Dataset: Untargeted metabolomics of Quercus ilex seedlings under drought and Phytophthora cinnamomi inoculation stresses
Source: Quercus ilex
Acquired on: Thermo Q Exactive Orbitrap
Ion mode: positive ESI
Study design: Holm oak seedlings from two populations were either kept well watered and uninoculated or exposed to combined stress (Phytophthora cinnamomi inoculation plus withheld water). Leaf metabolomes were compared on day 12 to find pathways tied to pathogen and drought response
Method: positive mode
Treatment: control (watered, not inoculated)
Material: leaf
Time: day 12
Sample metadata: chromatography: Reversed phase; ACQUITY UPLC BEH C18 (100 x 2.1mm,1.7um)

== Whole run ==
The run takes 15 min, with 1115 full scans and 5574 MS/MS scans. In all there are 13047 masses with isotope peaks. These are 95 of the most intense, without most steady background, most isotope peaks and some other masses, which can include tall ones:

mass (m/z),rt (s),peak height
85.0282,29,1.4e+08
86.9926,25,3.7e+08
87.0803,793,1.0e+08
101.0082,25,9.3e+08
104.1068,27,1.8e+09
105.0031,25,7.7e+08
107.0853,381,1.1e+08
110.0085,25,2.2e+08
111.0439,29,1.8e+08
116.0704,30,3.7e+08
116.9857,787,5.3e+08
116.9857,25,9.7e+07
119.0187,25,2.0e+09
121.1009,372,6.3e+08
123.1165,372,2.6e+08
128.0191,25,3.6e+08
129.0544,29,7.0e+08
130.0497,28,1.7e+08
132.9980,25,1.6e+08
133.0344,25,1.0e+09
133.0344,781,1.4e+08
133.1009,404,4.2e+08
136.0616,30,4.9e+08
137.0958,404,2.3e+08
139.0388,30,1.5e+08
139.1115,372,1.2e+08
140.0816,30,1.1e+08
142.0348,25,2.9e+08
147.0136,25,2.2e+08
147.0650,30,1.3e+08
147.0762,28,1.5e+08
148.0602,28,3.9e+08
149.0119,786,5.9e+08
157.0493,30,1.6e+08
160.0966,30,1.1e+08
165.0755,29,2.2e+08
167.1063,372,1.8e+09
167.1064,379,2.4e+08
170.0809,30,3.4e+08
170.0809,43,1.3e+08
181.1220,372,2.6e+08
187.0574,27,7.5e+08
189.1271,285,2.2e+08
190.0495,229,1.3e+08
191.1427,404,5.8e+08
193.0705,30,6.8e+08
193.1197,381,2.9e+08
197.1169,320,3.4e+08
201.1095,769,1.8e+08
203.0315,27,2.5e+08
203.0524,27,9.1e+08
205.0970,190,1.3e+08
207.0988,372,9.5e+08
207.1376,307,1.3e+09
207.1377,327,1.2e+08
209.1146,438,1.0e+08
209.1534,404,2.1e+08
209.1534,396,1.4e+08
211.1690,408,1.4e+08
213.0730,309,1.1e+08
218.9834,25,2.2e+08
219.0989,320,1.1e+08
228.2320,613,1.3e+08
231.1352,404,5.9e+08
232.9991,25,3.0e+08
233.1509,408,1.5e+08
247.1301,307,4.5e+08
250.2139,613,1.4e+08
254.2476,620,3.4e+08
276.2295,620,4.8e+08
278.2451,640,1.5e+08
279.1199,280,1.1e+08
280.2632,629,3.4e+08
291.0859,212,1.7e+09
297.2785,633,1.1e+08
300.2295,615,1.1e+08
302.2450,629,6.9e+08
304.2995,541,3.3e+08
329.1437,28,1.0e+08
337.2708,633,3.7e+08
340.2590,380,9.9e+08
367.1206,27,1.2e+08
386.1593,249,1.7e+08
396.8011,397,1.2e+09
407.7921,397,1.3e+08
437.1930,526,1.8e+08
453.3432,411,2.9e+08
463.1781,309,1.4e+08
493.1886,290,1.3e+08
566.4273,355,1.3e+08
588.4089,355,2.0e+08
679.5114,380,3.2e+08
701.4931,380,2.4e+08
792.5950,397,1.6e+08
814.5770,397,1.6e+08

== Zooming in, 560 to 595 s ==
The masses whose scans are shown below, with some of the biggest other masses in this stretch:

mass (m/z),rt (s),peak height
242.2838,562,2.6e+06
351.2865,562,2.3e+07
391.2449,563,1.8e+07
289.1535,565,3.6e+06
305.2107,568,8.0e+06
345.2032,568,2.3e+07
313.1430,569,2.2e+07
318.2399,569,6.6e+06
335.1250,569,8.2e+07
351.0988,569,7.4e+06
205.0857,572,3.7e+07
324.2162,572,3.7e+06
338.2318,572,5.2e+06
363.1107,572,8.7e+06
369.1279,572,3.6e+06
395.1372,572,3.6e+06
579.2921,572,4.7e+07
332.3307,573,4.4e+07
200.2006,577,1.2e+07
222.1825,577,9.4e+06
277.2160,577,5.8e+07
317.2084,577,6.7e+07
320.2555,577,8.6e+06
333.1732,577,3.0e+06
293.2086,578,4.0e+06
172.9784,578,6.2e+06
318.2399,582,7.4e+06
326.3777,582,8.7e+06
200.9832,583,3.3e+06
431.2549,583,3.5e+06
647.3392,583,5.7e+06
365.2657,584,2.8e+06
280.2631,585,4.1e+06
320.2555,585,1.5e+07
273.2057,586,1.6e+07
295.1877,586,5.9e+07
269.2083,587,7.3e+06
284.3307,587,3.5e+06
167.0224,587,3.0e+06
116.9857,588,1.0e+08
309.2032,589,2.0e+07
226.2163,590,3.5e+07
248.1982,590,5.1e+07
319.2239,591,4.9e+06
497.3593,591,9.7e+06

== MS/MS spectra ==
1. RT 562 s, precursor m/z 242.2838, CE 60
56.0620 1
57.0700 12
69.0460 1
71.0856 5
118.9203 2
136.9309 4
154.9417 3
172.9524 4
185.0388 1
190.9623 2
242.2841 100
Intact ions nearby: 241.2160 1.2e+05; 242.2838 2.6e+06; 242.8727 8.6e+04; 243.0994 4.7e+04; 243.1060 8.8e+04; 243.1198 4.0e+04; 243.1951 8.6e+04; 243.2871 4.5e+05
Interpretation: Ion formula C16H36N+; adduct and structure open. (p = 1.00).
Annotated peaks: m/z 57.0700 C4H9+ | m/z 71.0856 C5H11+ | m/z 242.2841 C16H36N+ precursor

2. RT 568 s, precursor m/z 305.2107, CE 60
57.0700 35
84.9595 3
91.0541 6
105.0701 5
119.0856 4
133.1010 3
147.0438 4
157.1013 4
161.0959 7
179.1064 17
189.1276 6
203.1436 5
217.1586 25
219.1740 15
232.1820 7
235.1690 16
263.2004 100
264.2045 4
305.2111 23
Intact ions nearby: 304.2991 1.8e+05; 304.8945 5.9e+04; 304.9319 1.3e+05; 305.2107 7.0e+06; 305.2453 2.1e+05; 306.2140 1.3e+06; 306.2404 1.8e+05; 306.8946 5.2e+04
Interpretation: Ion formula C19H29O3+; adduct and structure open. (p = 0.99).
Annotated peaks: m/z 57.0700 C4H9+ | m/z 91.0541 C7H7+ | m/z 105.0701 C8H9+ | m/z 119.0856 C9H11+ | m/z 157.1013 C12H13+ | m/z 161.0959 C11H13O+ | m/z 179.1064 C11H15O2+ | m/z 189.1276 C13H17O+ | m/z 203.1436 C14H19O+ | m/z 217.1586 C15H21O+ loss of C4H8O2 | m/z 219.1740 C15H23O+ loss of C4H6O2 | m/z 235.1690 C15H23O2+ loss of C4H6O | m/z 263.2004 C17H27O2+ loss of C2H2O | m/z 305.2111 C19H29O3+ precursor

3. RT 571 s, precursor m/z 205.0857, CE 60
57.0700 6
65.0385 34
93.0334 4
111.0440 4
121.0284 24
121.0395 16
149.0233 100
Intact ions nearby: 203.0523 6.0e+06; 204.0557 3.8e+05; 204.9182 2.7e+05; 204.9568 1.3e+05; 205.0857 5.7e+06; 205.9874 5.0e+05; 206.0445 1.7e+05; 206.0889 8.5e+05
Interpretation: Monobutyl phthalate, CCCCOC(=O)c1ccccc1C(=O)O; C12H14O4, [M+H-H2O]+. No standard was run. (p = 0.93).
Annotated peaks: m/z 57.0700 C4H9+ | m/z 65.0385 C5H5+ | m/z 93.0334 C6H5O+ | m/z 121.0284 C7H5O2+ loss of C5H8O | m/z 149.0233 C8H5O3+ loss of C4H8
Ranked candidates for C12H14O4 [M+H-H2O]+: Monobutyl phthalate, CCCCOC(=O)c1ccccc1C(=O)O, p=0.93 | something else, p=0.07

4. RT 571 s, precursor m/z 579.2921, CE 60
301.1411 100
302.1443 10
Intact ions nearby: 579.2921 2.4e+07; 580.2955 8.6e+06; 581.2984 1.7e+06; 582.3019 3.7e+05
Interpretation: Ion formula C32H44NaO8+; adduct and structure open. (p = 0.91).
Annotated peaks: m/z 301.1411 C16H22NaO4+

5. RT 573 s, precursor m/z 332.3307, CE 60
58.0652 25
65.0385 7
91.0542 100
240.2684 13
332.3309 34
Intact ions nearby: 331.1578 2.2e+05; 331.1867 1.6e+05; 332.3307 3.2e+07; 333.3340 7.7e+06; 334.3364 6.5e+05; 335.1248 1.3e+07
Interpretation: Ion formula C23H42N+; adduct and structure open. (p = 1.00).
Annotated peaks: m/z 58.0652 C3H8N+ | m/z 65.0385 C5H5+ | m/z 91.0542 C7H7+ | m/z 240.2684 C16H34N+ loss of C7H8 | m/z 332.3309 C23H42N+ precursor

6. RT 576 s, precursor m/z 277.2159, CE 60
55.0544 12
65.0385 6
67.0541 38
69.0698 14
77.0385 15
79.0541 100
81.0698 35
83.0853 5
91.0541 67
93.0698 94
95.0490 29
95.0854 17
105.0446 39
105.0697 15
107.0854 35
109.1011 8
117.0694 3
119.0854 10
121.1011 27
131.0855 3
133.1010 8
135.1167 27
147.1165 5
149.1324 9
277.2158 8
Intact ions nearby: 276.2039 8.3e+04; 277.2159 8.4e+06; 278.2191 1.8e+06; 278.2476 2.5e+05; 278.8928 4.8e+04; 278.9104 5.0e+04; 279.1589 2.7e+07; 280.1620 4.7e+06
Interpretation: A weak lead: FA 18:3;O, C18H30O3, [M+H-H2O]+. (p = 0.70).
Annotated peaks: m/z 55.0544 C4H7+ | m/z 65.0385 C5H5+ | m/z 67.0541 C5H7+ | m/z 69.0698 C5H9+ | m/z 77.0385 C6H5+ | m/z 79.0541 C6H7+ | m/z 81.0698 C6H9+ | m/z 83.0853 C6H11+ | m/z 91.0541 C7H7+ | m/z 93.0698 C7H9+ | m/z 95.0490 C6H7O+ | m/z 95.0854 C7H11+ | m/z 105.0697 C8H9+ | m/z 107.0854 C8H11+ | m/z 109.1011 C8H13+ | m/z 119.0854 C9H11+ | m/z 121.1011 C9H13+ | m/z 133.1010 C10H13+ | m/z 135.1167 C10H15+ | m/z 147.1165 C11H15+ | m/z 149.1324 C11H17+ | m/z 277.2158 C18H29O2+ precursor

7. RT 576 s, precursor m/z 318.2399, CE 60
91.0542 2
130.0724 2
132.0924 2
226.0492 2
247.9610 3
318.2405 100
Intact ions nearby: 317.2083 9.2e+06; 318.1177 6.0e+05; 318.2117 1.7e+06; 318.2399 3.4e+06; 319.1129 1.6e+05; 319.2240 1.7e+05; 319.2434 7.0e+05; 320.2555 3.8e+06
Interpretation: Ion formula C18H33NNaO2+; adduct and structure open. Another ion of the same compound would help confirm this.

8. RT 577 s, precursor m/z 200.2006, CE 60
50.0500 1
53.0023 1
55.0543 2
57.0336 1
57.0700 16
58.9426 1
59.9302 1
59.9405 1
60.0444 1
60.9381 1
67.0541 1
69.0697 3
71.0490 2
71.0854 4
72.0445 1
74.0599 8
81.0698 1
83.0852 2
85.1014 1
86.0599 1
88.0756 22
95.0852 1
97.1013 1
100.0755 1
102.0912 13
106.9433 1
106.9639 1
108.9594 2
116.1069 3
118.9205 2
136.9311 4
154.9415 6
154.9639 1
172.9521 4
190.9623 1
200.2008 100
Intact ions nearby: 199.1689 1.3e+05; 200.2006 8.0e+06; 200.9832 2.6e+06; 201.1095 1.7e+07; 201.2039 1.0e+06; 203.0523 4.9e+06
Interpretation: [M+H]+ of C12H25NO; probably Dodecanamide, CCCCCCCCCCCC(N)=O or a near isomer. (p = 0.74). Class: Fatty Acyls.
Annotated peaks: m/z 55.0543 C4H7+ | m/z 57.0336 C3H5O+ | m/z 57.0700 C4H9+ | m/z 60.0444 C2H6NO+ | m/z 67.0541 C5H7+ | m/z 69.0697 C5H9+ | m/z 71.0490 C4H7O+ | m/z 71.0854 C5H11+ | m/z 72.0445 C3H6NO+ | m/z 74.0599 C3H8NO+ | m/z 81.0698 C6H9+ | m/z 83.0852 C6H11+ | m/z 85.1014 C6H13+ | m/z 86.0599 C4H8NO+ | m/z 88.0756 C4H10NO+ | m/z 95.0852 C7H11+ | m/z 100.0755 C5H10NO+ | m/z 102.0912 C5H12NO+ loss of C7H14 | m/z 116.1069 C6H14NO+ loss of C6H12 | m/z 200.2008 C12H26NO+ precursor

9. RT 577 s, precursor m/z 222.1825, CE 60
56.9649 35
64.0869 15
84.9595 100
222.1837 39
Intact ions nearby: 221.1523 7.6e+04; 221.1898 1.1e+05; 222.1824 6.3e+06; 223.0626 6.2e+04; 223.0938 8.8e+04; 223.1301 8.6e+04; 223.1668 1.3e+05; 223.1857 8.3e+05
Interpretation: Appears at about the same time as scan 8, and the two masses fit one molecule, C12H25NO, as [M+H]+ there and [M+Na]+ here. The ion is then C12H25NNaO+.

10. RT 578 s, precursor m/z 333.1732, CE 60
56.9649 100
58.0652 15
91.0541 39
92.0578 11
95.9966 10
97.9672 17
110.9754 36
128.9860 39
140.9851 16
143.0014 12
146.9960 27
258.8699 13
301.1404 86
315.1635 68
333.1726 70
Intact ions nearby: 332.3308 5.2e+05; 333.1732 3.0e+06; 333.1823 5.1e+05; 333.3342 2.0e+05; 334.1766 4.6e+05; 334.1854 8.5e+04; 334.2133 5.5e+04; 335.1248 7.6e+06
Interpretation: Mass differences fit H2O to 315.1635. Small ions: 91.0541 C7H7+, 58.0652 C3H8N+. Often a marker: 91.0541 (benzyl or tropylium); isomers are possible. Formula: undetermined. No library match.

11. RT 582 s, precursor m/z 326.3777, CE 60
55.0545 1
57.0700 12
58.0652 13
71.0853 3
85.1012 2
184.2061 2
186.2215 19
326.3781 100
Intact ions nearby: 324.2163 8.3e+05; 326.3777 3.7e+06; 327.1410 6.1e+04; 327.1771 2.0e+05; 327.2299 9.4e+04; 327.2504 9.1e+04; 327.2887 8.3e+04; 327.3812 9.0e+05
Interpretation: Ion formula C22H48N+; adduct and structure open. (p = 1.00).
Annotated peaks: m/z 57.0700 C4H9+ | m/z 58.0652 C3H8N+ | m/z 71.0853 C5H11+ | m/z 85.1012 C6H13+ | m/z 184.2061 C12H26N+ | m/z 186.2215 C12H28N+ | m/z 326.3781 C22H48N+ precursor

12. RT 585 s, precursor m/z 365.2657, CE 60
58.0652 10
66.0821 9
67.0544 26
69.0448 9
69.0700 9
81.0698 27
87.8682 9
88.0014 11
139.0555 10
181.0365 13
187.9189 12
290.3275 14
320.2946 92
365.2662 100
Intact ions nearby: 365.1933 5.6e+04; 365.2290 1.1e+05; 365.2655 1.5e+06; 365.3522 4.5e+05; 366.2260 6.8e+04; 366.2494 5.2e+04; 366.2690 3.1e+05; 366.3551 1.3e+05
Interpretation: Small ions: 81.0698 C6H9+, 69.0700 C5H9+, 69.0448 C3H5N2+, 67.0544 C5H7+, 58.0652 C3H8N+. Formula: undetermined. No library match.

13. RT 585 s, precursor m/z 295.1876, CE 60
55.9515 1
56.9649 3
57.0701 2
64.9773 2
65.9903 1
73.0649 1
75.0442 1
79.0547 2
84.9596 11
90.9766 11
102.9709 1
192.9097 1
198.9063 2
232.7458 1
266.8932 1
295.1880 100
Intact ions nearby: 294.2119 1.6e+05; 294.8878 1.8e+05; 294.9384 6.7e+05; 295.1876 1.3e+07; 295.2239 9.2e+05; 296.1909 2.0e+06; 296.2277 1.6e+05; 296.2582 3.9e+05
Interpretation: Ion formula C15H28NaO4+; adduct and structure open. Another ion of the same compound would help confirm this.

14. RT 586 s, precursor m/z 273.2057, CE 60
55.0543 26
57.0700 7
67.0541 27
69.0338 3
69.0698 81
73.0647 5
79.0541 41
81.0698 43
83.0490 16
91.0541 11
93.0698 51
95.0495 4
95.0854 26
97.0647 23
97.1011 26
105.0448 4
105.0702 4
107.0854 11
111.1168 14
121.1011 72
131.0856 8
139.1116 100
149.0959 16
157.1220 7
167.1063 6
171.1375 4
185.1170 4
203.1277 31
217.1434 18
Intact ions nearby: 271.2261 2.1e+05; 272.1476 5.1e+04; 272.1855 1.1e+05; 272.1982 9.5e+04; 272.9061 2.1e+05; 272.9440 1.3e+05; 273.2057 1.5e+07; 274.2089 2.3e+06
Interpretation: C15H29O4+; most likely C15H28O4 as [M+H]+. No structure assigned. (p = 0.99). Class: Fatty Acyls.
Annotated peaks: m/z 55.0543 C4H7+ | m/z 57.0700 C4H9+ | m/z 67.0541 C5H7+ | m/z 69.0698 C5H9+ | m/z 73.0647 C4H9O+ | m/z 79.0541 C6H7+ | m/z 81.0698 C6H9+ | m/z 83.0490 C5H7O+ | m/z 91.0541 C7H7+ | m/z 93.0698 C7H9+ | m/z 95.0854 C7H11+ | m/z 97.0647 C6H9O+ | m/z 97.1011 C7H13+ | m/z 107.0854 C8H11+ | m/z 111.1168 C8H15+ | m/z 121.1011 C9H13+ | m/z 131.0856 C10H11+ | m/z 139.1116 C9H15O+ | m/z 149.0959 C10H13O+ | m/z 157.1220 C9H17O2+ | m/z 185.1170 C10H17O3+ loss of C5H12O | m/z 203.1277 C10H19O4+ loss of C5H10 | m/z 217.1434 C11H21O4+ loss of C4H8
Ranked candidates for C15H28O4 [M+H]+: 10-O-butyl 1-O-methyl decanedioate, CCCCOC(=O)CCCCCCCCC(=O)OC, p=0.48 | something else, p=0.52

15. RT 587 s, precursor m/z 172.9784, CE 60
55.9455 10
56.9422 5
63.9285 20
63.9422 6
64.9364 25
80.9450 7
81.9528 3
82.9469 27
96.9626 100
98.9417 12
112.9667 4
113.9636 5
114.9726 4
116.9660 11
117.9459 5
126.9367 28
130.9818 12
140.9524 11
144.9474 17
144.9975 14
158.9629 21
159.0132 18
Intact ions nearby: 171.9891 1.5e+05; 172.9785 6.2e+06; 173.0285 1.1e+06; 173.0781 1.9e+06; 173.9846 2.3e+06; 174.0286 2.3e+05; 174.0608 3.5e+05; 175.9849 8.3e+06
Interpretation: Likely inorganic or metal-containing ion. (p = 0.80)

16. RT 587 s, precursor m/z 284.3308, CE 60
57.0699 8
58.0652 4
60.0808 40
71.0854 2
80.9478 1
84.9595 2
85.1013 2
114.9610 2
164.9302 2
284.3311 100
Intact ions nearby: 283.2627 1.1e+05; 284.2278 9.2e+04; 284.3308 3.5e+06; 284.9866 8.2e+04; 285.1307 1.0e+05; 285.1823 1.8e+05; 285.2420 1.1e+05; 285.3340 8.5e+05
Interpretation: C19H42N+; most likely C19H42N as [M]+. No structure assigned. (p = 0.99).
Annotated peaks: m/z 57.0699 C4H9+ | m/z 58.0652 C3H8N+ | m/z 60.0808 C3H10N+ | m/z 71.0854 C5H11+ | m/z 284.3311 C19H42N+ precursor
Ranked candidates for C19H42N [M]+: cetrimonium, CCCCCCCCCCCCCCCC[N+](C)(C)C, p=0.17 | something else, p=0.83

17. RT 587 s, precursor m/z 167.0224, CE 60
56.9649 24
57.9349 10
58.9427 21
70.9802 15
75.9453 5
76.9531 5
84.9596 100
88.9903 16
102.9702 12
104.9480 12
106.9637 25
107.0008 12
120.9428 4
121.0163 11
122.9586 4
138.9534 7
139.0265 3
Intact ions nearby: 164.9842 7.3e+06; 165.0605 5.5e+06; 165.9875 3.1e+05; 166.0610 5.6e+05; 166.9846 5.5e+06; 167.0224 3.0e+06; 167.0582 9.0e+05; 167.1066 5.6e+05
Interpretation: Likely inorganic or metal-containing ion. (p = 0.80) The spectrum may be mixed.

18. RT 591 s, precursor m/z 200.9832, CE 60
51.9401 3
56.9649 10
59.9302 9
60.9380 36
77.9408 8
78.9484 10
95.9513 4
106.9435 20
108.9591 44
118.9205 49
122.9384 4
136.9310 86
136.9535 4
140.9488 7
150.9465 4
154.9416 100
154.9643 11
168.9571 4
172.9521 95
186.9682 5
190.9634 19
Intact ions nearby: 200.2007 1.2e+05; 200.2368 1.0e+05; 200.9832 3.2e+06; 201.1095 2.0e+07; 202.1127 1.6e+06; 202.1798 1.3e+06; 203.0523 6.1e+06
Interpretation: Likely inorganic or metal-containing ion. (p = 0.80) The spectrum may be mixed.

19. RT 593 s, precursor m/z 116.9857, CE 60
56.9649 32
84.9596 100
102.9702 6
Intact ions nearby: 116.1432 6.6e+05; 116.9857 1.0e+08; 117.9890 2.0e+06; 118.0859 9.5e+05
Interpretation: Likely inorganic or metal-containing ion. (p = 0.80)

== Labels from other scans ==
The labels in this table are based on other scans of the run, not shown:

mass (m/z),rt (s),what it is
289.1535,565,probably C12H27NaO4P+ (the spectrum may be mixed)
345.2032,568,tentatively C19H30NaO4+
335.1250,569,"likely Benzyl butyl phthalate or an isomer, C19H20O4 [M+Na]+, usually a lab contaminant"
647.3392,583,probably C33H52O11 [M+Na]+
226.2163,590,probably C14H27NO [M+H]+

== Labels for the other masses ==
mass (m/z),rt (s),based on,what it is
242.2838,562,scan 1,C16H36N+
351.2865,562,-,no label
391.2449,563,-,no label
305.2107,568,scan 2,C19H29O3+
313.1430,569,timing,"probably [M+H]+ of the molecule that gives 335.1250 (likely Benzyl butyl phthalate or an isomer), usually a lab contaminant"
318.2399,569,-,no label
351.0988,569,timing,"probably [M+K]+ of the molecule that gives 335.1250 (likely Benzyl butyl phthalate or an isomer), usually a lab contaminant"
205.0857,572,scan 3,"Monobutyl phthalate, C12H14O4 [M+H-H2O]+, usually a lab contaminant"
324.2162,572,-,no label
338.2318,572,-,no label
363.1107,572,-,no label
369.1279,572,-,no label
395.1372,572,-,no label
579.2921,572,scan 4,C32H44NaO8+
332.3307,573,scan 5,C23H42N+
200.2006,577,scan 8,"likely Dodecanamide or an isomer, C12H25NO [M+H]+, usually a lab contaminant"
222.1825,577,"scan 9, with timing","probably [M+Na]+ of the molecule that gives 200.2006 (likely Dodecanamide or an isomer), usually a lab contaminant"
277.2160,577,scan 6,"tentatively FA 18:3;O, C18H30O3 [M+H-H2O]+"
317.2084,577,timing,probably [M+Na]+ of the molecule that gives 277.2160 (tentatively FA 18:3;O)
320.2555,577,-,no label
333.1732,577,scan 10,no label
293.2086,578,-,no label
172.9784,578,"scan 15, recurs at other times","probably an inorganic or metal-containing ion (perhaps background, or a peak's tail)"
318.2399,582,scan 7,probably C18H33NNaO2+
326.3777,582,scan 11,C22H48N+
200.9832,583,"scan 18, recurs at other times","probably an inorganic or metal-containing ion (perhaps background, or a peak's tail)"
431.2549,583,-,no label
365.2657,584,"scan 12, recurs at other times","no label (perhaps background, or a peak's tail)"
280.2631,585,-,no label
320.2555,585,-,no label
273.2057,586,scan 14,probably C15H28O4 [M+H]+
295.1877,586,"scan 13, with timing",probably [M+Na]+ of the molecule that gives 273.2057 (C15H28O4)
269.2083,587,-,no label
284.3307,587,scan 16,probably C19H42N [M]+
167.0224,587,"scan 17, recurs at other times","probably an inorganic or metal-containing ion (perhaps background, or a peak's tail)"
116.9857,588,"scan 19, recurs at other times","probably an inorganic or metal-containing ion (perhaps background, or a peak's tail)"
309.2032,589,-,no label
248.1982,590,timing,probably [M+Na]+ of the molecule that gives 226.2163 (C14H27NO)
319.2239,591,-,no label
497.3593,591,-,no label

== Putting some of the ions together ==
- At 569 s, 3 masses probably come from one molecule, likely Benzyl butyl phthalate or an isomer (C19H20O4), usually a lab contaminant: 335.1250 [M+Na]+, 313.1430 [M+H]+ and 351.0988 [M+K]+.
- At 577 s, 2 masses probably come from one molecule, likely Dodecanamide or an isomer (C12H25NO), usually a lab contaminant: 200.2006 [M+H]+ and 222.1825 [M+Na]+.
- At 577 s, 2 masses probably come from one molecule, tentatively FA 18:3;O (C18H30O3): 277.2160 [M+H-H2O]+ and 317.2084 [M+Na]+.
- At 586 s, 2 masses probably come from one molecule, C15H28O4: 273.2057 [M+H]+ and 295.1877 [M+Na]+.
- At 590 s, 2 masses probably come from one molecule, C14H27NO: 226.2163 [M+H]+ and 248.1982 [M+Na]+.